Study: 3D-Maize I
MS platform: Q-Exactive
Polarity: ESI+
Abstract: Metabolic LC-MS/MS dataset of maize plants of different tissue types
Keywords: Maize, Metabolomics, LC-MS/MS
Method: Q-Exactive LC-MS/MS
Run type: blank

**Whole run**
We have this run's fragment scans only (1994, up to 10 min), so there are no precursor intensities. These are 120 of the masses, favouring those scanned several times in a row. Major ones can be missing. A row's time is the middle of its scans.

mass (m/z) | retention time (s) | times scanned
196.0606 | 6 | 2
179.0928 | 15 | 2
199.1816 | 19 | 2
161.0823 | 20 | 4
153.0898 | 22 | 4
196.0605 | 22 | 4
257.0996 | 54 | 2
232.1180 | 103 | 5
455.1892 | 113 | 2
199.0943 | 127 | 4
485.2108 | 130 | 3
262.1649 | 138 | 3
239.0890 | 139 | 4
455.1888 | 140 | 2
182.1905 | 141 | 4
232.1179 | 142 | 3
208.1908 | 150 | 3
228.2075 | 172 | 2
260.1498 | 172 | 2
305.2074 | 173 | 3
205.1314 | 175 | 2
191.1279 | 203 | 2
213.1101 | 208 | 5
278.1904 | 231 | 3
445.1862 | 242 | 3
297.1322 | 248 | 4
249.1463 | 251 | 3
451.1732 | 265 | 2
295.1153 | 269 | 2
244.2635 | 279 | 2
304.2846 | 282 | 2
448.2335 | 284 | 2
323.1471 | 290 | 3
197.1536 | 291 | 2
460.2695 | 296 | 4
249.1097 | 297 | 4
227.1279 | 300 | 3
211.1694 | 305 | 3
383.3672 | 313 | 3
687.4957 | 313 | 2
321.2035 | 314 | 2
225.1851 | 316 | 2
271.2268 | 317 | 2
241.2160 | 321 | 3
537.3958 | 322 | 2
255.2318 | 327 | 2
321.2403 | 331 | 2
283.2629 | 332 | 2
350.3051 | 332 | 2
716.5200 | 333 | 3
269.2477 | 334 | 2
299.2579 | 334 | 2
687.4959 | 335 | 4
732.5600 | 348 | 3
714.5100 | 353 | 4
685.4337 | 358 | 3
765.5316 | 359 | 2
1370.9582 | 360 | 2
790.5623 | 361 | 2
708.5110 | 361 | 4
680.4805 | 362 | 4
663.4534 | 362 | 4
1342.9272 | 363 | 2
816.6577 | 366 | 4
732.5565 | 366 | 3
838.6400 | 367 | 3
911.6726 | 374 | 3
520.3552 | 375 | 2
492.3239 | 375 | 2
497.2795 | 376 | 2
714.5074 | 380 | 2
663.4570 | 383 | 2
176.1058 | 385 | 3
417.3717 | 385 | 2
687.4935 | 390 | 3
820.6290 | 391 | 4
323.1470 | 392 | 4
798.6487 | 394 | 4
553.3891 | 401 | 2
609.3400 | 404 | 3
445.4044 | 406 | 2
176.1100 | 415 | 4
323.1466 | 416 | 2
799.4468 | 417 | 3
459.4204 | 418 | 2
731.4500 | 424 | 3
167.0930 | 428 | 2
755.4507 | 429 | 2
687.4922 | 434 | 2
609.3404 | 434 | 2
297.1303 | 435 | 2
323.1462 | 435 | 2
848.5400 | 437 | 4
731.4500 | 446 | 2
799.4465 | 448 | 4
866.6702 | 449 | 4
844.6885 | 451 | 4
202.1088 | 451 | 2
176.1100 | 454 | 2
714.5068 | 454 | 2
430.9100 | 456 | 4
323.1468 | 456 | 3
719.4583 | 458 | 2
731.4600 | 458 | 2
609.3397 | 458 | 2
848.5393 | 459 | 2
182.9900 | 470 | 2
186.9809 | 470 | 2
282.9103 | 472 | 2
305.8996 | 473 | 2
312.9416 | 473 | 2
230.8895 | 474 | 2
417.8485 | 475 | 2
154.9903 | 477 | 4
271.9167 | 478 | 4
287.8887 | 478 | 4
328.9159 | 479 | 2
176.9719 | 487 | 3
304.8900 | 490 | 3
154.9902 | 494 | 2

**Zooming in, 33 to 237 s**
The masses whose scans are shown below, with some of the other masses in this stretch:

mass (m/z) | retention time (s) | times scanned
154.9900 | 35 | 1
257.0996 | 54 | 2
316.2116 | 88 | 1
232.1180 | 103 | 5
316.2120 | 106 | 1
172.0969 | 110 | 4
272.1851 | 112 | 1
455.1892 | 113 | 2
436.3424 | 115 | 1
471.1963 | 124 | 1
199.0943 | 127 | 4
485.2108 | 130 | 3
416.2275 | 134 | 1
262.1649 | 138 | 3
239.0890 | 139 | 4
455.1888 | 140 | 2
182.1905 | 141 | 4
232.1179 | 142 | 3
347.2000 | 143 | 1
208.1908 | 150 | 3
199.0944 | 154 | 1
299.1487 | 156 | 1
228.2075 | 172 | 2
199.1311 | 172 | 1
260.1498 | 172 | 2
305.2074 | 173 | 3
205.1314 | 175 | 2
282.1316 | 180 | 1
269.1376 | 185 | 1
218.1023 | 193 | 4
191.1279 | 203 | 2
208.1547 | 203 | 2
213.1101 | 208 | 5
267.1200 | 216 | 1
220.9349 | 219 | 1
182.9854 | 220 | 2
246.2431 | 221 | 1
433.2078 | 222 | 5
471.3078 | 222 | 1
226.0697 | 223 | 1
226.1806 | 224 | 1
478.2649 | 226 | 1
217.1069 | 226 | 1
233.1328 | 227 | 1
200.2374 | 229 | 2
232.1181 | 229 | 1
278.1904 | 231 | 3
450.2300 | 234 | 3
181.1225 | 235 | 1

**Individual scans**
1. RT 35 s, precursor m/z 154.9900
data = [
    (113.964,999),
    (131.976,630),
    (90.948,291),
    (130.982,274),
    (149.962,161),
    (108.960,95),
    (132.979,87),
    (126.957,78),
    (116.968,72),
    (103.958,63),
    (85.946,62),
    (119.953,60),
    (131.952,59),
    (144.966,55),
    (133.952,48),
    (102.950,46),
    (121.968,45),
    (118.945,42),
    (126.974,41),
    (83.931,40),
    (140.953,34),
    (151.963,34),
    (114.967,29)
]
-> Likely inorganic or metal-containing ion.

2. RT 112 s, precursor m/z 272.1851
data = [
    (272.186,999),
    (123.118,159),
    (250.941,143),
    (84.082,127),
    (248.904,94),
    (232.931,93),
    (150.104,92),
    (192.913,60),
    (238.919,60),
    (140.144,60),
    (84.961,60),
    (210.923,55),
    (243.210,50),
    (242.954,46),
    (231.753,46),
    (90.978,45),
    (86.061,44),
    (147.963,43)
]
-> Neutral losses: C5H8O4 to 140.144. Peaks explained: 140.144 C9H18N+, 123.118 C9H15+, 86.061 C4H8NO+, 84.082 C5H10N+. Ion formula probably C14H26NO4+.

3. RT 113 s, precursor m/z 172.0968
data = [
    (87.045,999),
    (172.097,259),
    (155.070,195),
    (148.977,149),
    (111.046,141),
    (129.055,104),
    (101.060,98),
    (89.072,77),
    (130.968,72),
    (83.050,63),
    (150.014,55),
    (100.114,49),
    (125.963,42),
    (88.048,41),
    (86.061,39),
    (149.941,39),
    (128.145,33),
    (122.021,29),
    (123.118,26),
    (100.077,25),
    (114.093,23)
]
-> Neutral losses: NH3 to 155.070. Ion formula probably C8H14NO3+. A better scan would help confirm this.

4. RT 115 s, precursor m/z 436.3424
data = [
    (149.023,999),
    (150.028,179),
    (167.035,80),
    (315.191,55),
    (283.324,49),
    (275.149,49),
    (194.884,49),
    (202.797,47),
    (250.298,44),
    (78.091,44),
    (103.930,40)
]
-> Ion formula C26H46NO4+; adduct and structure open. Likely class: Benzene and substituted derivatives. A better scan would help confirm this.
Possible structures for C26H42O4 [M+NH4]+ (probability): Dinonyl phthalate, CCCCCCCCCOC(=O)c1ccccc1C(=O)OCCCCCCCCC: 0.24; 2-octadecoxycarbonylbenzoic acid, CCCCCCCCCCCCCCCCCCOC(=O)c1ccccc1C(=O)O: 0.05; 2-(16-methylheptadecan-7-yloxycarbonyl)benzoic acid, CCCCCCC(CCCCCCCCC(C)C)OC(=O)c1ccccc1C(=O)O: 0.04; Octyl decyl phthalate, CCCCCCCCCCOC(=O)c1ccccc1C(=O)OCCCCCCCC: 0.03; 2-(16-methylheptadecan-5-yloxycarbonyl)benzoic acid, CCCCC(CCCCCCCCCCC(C)C)OC(=O)c1ccccc1C(=O)O: 0.03; none of these: 0.61

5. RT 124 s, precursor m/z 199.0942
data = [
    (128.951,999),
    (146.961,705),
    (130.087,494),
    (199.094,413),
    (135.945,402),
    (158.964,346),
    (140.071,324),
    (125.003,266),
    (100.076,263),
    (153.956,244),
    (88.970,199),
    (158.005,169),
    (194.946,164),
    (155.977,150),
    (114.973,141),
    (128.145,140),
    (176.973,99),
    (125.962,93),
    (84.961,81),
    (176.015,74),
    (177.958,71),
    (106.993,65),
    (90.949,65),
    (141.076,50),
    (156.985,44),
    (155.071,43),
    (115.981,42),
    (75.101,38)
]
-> Low-mass fragments fit 130.087 C6H12NO2+. No formula scored well. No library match.

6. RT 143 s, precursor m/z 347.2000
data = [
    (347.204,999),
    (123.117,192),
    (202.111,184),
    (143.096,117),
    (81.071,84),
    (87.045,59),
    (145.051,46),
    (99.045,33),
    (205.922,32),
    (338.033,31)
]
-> Low-mass fragments fit 123.117 C9H15+, 81.071 C6H9+. No formula scored well. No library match.

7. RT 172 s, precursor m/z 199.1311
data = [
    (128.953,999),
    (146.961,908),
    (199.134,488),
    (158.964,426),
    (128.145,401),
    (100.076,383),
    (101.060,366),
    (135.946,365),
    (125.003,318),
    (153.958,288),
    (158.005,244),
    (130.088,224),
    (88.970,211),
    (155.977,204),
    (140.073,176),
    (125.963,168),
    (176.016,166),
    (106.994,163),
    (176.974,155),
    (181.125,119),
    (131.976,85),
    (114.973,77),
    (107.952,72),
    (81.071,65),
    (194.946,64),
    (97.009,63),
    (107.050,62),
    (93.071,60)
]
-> No formula scored well. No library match.

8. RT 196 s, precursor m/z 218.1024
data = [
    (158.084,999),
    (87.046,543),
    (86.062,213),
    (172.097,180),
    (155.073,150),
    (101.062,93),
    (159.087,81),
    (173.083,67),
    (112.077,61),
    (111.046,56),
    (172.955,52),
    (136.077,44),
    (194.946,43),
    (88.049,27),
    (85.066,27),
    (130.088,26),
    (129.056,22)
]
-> Neutral losses: CH2O2 to 172.097, C5H8O4 to 86.062. Ion formula probably C9H16NO5+. The call may need more than this one scan. Much of the strong signal is not assigned to this ion.

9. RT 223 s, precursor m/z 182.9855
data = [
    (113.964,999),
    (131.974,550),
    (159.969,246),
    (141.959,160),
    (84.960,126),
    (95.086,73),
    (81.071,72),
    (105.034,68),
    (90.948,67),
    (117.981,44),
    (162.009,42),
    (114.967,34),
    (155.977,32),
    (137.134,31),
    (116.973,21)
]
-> Likely inorganic or metal-containing ion.

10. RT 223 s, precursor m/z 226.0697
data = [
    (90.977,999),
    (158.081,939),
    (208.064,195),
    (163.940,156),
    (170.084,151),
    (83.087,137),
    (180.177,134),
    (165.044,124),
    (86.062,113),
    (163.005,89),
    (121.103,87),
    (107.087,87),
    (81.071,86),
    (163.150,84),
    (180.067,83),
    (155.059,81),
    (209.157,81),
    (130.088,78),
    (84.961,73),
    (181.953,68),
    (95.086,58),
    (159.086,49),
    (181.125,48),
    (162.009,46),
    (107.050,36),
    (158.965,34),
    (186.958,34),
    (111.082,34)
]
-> Ion formula probably C10H12NO5+. A better scan would help confirm this. Much of the strong signal is not assigned to this ion.

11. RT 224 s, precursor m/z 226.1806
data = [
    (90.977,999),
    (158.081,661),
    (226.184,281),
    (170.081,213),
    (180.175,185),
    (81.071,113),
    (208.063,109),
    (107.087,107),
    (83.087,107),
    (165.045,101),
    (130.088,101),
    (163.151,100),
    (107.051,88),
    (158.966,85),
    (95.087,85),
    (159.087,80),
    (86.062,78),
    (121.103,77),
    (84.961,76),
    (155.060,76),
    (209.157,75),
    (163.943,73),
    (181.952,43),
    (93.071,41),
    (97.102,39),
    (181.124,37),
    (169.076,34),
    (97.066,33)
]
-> Neutral losses: CH2O2 to 180.175. Ion formula C13H24NO2+; adduct and structure open. A better scan would help confirm this. Much of the strong signal is not assigned to this ion.

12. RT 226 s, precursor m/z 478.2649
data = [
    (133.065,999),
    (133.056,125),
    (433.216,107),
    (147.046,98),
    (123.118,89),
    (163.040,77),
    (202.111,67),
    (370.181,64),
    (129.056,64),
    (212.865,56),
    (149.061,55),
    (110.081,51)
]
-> Ion formula C22H40NO10+; adduct and structure open. A better scan would help confirm this.

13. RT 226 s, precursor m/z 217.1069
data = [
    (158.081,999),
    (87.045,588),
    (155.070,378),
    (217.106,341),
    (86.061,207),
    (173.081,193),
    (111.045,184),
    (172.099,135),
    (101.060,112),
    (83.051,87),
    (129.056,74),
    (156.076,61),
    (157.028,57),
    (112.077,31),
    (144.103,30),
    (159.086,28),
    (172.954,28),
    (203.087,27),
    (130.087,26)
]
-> Ion formula probably C9H14N4NaO+. The call may need more than this one scan.
Possible structures for C9H14N4O [M+Na]+ (probability): Azimexon, CC(C)(N1CC1C#N)N1CC1C(N)=O: 0.42; none of these: 0.58

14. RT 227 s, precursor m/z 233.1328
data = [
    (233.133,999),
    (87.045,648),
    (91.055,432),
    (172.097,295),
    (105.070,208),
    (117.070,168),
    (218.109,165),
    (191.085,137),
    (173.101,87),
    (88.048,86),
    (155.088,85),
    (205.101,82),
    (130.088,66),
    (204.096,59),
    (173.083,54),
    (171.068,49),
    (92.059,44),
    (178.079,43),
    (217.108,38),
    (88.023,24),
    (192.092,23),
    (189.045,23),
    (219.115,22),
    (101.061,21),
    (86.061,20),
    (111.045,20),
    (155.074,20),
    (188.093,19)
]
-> Neutral losses: C2H4 to 205.101. Ion formula C18H17+; adduct and structure open. A better scan would help confirm this.

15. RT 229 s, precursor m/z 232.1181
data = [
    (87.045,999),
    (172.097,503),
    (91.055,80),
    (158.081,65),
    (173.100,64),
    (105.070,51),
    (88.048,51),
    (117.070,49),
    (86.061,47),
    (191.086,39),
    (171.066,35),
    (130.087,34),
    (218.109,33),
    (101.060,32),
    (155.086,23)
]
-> Neutral losses: C2H4O2 to 172.097. Peaks explained: 172.097 C8H14NO3+, 158.081 C7H12NO3+, 91.055 C7H7+, 87.045 C4H7O2+. Tentatively 2-[acetyl(2-acetyloxyethyl)amino]ethyl acetate, CC(=O)OCCN(CCOC(C)=O)C(C)=O (C10H17NO5, [M+H]+). Likely class: Carboxylic acids and derivatives.
Possible structures for C10H17NO5 [M+H]+ (probability): 2-[acetyl(2-acetyloxyethyl)amino]ethyl acetate, CC(=O)OCCN(CCOC(C)=O)C(C)=O: 0.51; none of these: 0.49

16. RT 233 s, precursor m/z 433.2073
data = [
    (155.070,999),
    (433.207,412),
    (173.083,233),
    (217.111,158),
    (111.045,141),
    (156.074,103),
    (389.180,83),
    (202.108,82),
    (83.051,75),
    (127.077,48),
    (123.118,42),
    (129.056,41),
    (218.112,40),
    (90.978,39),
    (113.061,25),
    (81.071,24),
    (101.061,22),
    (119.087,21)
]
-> Ion formula probably C20H33O10+. This ion alone may not settle the call.

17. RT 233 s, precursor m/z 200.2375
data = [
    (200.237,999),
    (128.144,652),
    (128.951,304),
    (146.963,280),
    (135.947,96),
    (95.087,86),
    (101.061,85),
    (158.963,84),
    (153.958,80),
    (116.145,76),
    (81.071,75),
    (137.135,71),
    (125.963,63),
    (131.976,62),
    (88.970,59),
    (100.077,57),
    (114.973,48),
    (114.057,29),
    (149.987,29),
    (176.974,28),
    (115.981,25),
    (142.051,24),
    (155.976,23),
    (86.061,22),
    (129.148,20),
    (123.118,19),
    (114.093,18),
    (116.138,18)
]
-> Ion formula probably C13H30N+. A better scan would help confirm this.

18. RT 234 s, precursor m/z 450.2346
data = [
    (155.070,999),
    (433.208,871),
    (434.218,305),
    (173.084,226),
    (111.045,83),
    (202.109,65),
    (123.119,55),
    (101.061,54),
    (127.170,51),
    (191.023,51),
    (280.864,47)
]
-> Ion formula probably C20H36NO10+. Likely class: Carboxylic acids and derivatives.

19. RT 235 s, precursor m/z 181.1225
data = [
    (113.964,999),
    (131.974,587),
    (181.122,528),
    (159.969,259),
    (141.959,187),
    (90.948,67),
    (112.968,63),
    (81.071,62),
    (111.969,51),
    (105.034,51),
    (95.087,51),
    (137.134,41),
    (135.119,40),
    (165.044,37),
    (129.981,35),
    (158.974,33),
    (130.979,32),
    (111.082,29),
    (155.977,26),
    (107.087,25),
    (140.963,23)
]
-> Ion formula C11H17O2+; adduct and structure open. A better scan would help confirm this. Much of the strong signal is not assigned to this ion.

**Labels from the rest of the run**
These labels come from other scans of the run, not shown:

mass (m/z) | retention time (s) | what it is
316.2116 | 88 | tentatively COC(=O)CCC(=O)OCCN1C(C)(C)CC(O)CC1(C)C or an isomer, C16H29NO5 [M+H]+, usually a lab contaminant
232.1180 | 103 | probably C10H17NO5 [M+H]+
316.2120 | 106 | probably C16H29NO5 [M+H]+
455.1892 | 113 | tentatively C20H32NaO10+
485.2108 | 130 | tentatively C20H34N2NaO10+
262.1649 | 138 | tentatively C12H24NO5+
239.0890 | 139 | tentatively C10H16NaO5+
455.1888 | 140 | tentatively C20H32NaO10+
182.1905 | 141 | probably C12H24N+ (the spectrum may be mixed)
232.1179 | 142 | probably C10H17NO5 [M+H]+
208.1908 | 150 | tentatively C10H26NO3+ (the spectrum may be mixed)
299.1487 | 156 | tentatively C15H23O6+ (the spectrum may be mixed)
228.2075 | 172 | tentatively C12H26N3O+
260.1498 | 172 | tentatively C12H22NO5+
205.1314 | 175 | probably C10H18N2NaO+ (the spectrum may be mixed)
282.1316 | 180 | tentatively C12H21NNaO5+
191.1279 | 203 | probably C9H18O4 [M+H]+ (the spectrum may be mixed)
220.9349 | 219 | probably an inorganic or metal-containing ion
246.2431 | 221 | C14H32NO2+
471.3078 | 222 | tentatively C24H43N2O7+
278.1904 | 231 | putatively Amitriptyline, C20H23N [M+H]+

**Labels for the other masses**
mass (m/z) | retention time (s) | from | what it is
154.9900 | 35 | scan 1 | probably an inorganic or metal-containing ion
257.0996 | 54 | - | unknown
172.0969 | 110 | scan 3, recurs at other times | tentatively C8H14NO3+ (perhaps background, or a peak's tail)
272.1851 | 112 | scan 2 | tentatively C14H26NO4+
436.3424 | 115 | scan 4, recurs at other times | probably C26H46NO4+ (perhaps background, or a peak's tail)
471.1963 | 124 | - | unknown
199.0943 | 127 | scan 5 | unknown
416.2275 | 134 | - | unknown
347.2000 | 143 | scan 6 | unknown
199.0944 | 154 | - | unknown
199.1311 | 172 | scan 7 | unknown
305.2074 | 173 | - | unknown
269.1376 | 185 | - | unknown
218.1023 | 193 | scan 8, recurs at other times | tentatively C9H16NO5+ (the spectrum may be mixed) (perhaps background, or a peak's tail)
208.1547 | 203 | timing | probably [M+NH4]+ of the molecule that gives 191.1279 (C9H18O4)
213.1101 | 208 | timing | probably [M+Na]+ of the molecule that gives 191.1279 (C9H18O4)
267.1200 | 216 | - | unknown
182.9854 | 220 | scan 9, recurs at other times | probably an inorganic or metal-containing ion (perhaps background, or a peak's tail)
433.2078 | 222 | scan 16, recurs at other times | tentatively C20H33O10+ (perhaps background, or a peak's tail)
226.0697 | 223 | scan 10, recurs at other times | tentatively C10H12NO5+ (the spectrum may be mixed) (perhaps background, or a peak's tail)
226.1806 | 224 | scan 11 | probably C13H24NO2+ (the spectrum may be mixed)
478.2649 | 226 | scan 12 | probably C22H40NO10+
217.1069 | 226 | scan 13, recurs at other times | tentatively C9H14N4NaO+ (perhaps background, or a peak's tail)
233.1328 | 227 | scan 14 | probably C18H17+
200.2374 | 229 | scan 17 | tentatively C13H30N+
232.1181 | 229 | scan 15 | tentatively 2-[acetyl(2-acetyloxyethyl)amino]ethyl acetate, C10H17NO5 [M+H]+, usually a lab contaminant
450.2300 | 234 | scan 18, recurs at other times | tentatively C20H36NO10+ (perhaps background, or a peak's tail)
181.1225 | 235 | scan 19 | probably C11H17O2+ (the spectrum may be mixed)

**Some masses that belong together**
- At 203 s, 3 masses probably come from one molecule, C9H18O4: 191.1279 [M+H]+, 213.1101 [M+Na]+ and 208.1547 [M+NH4]+.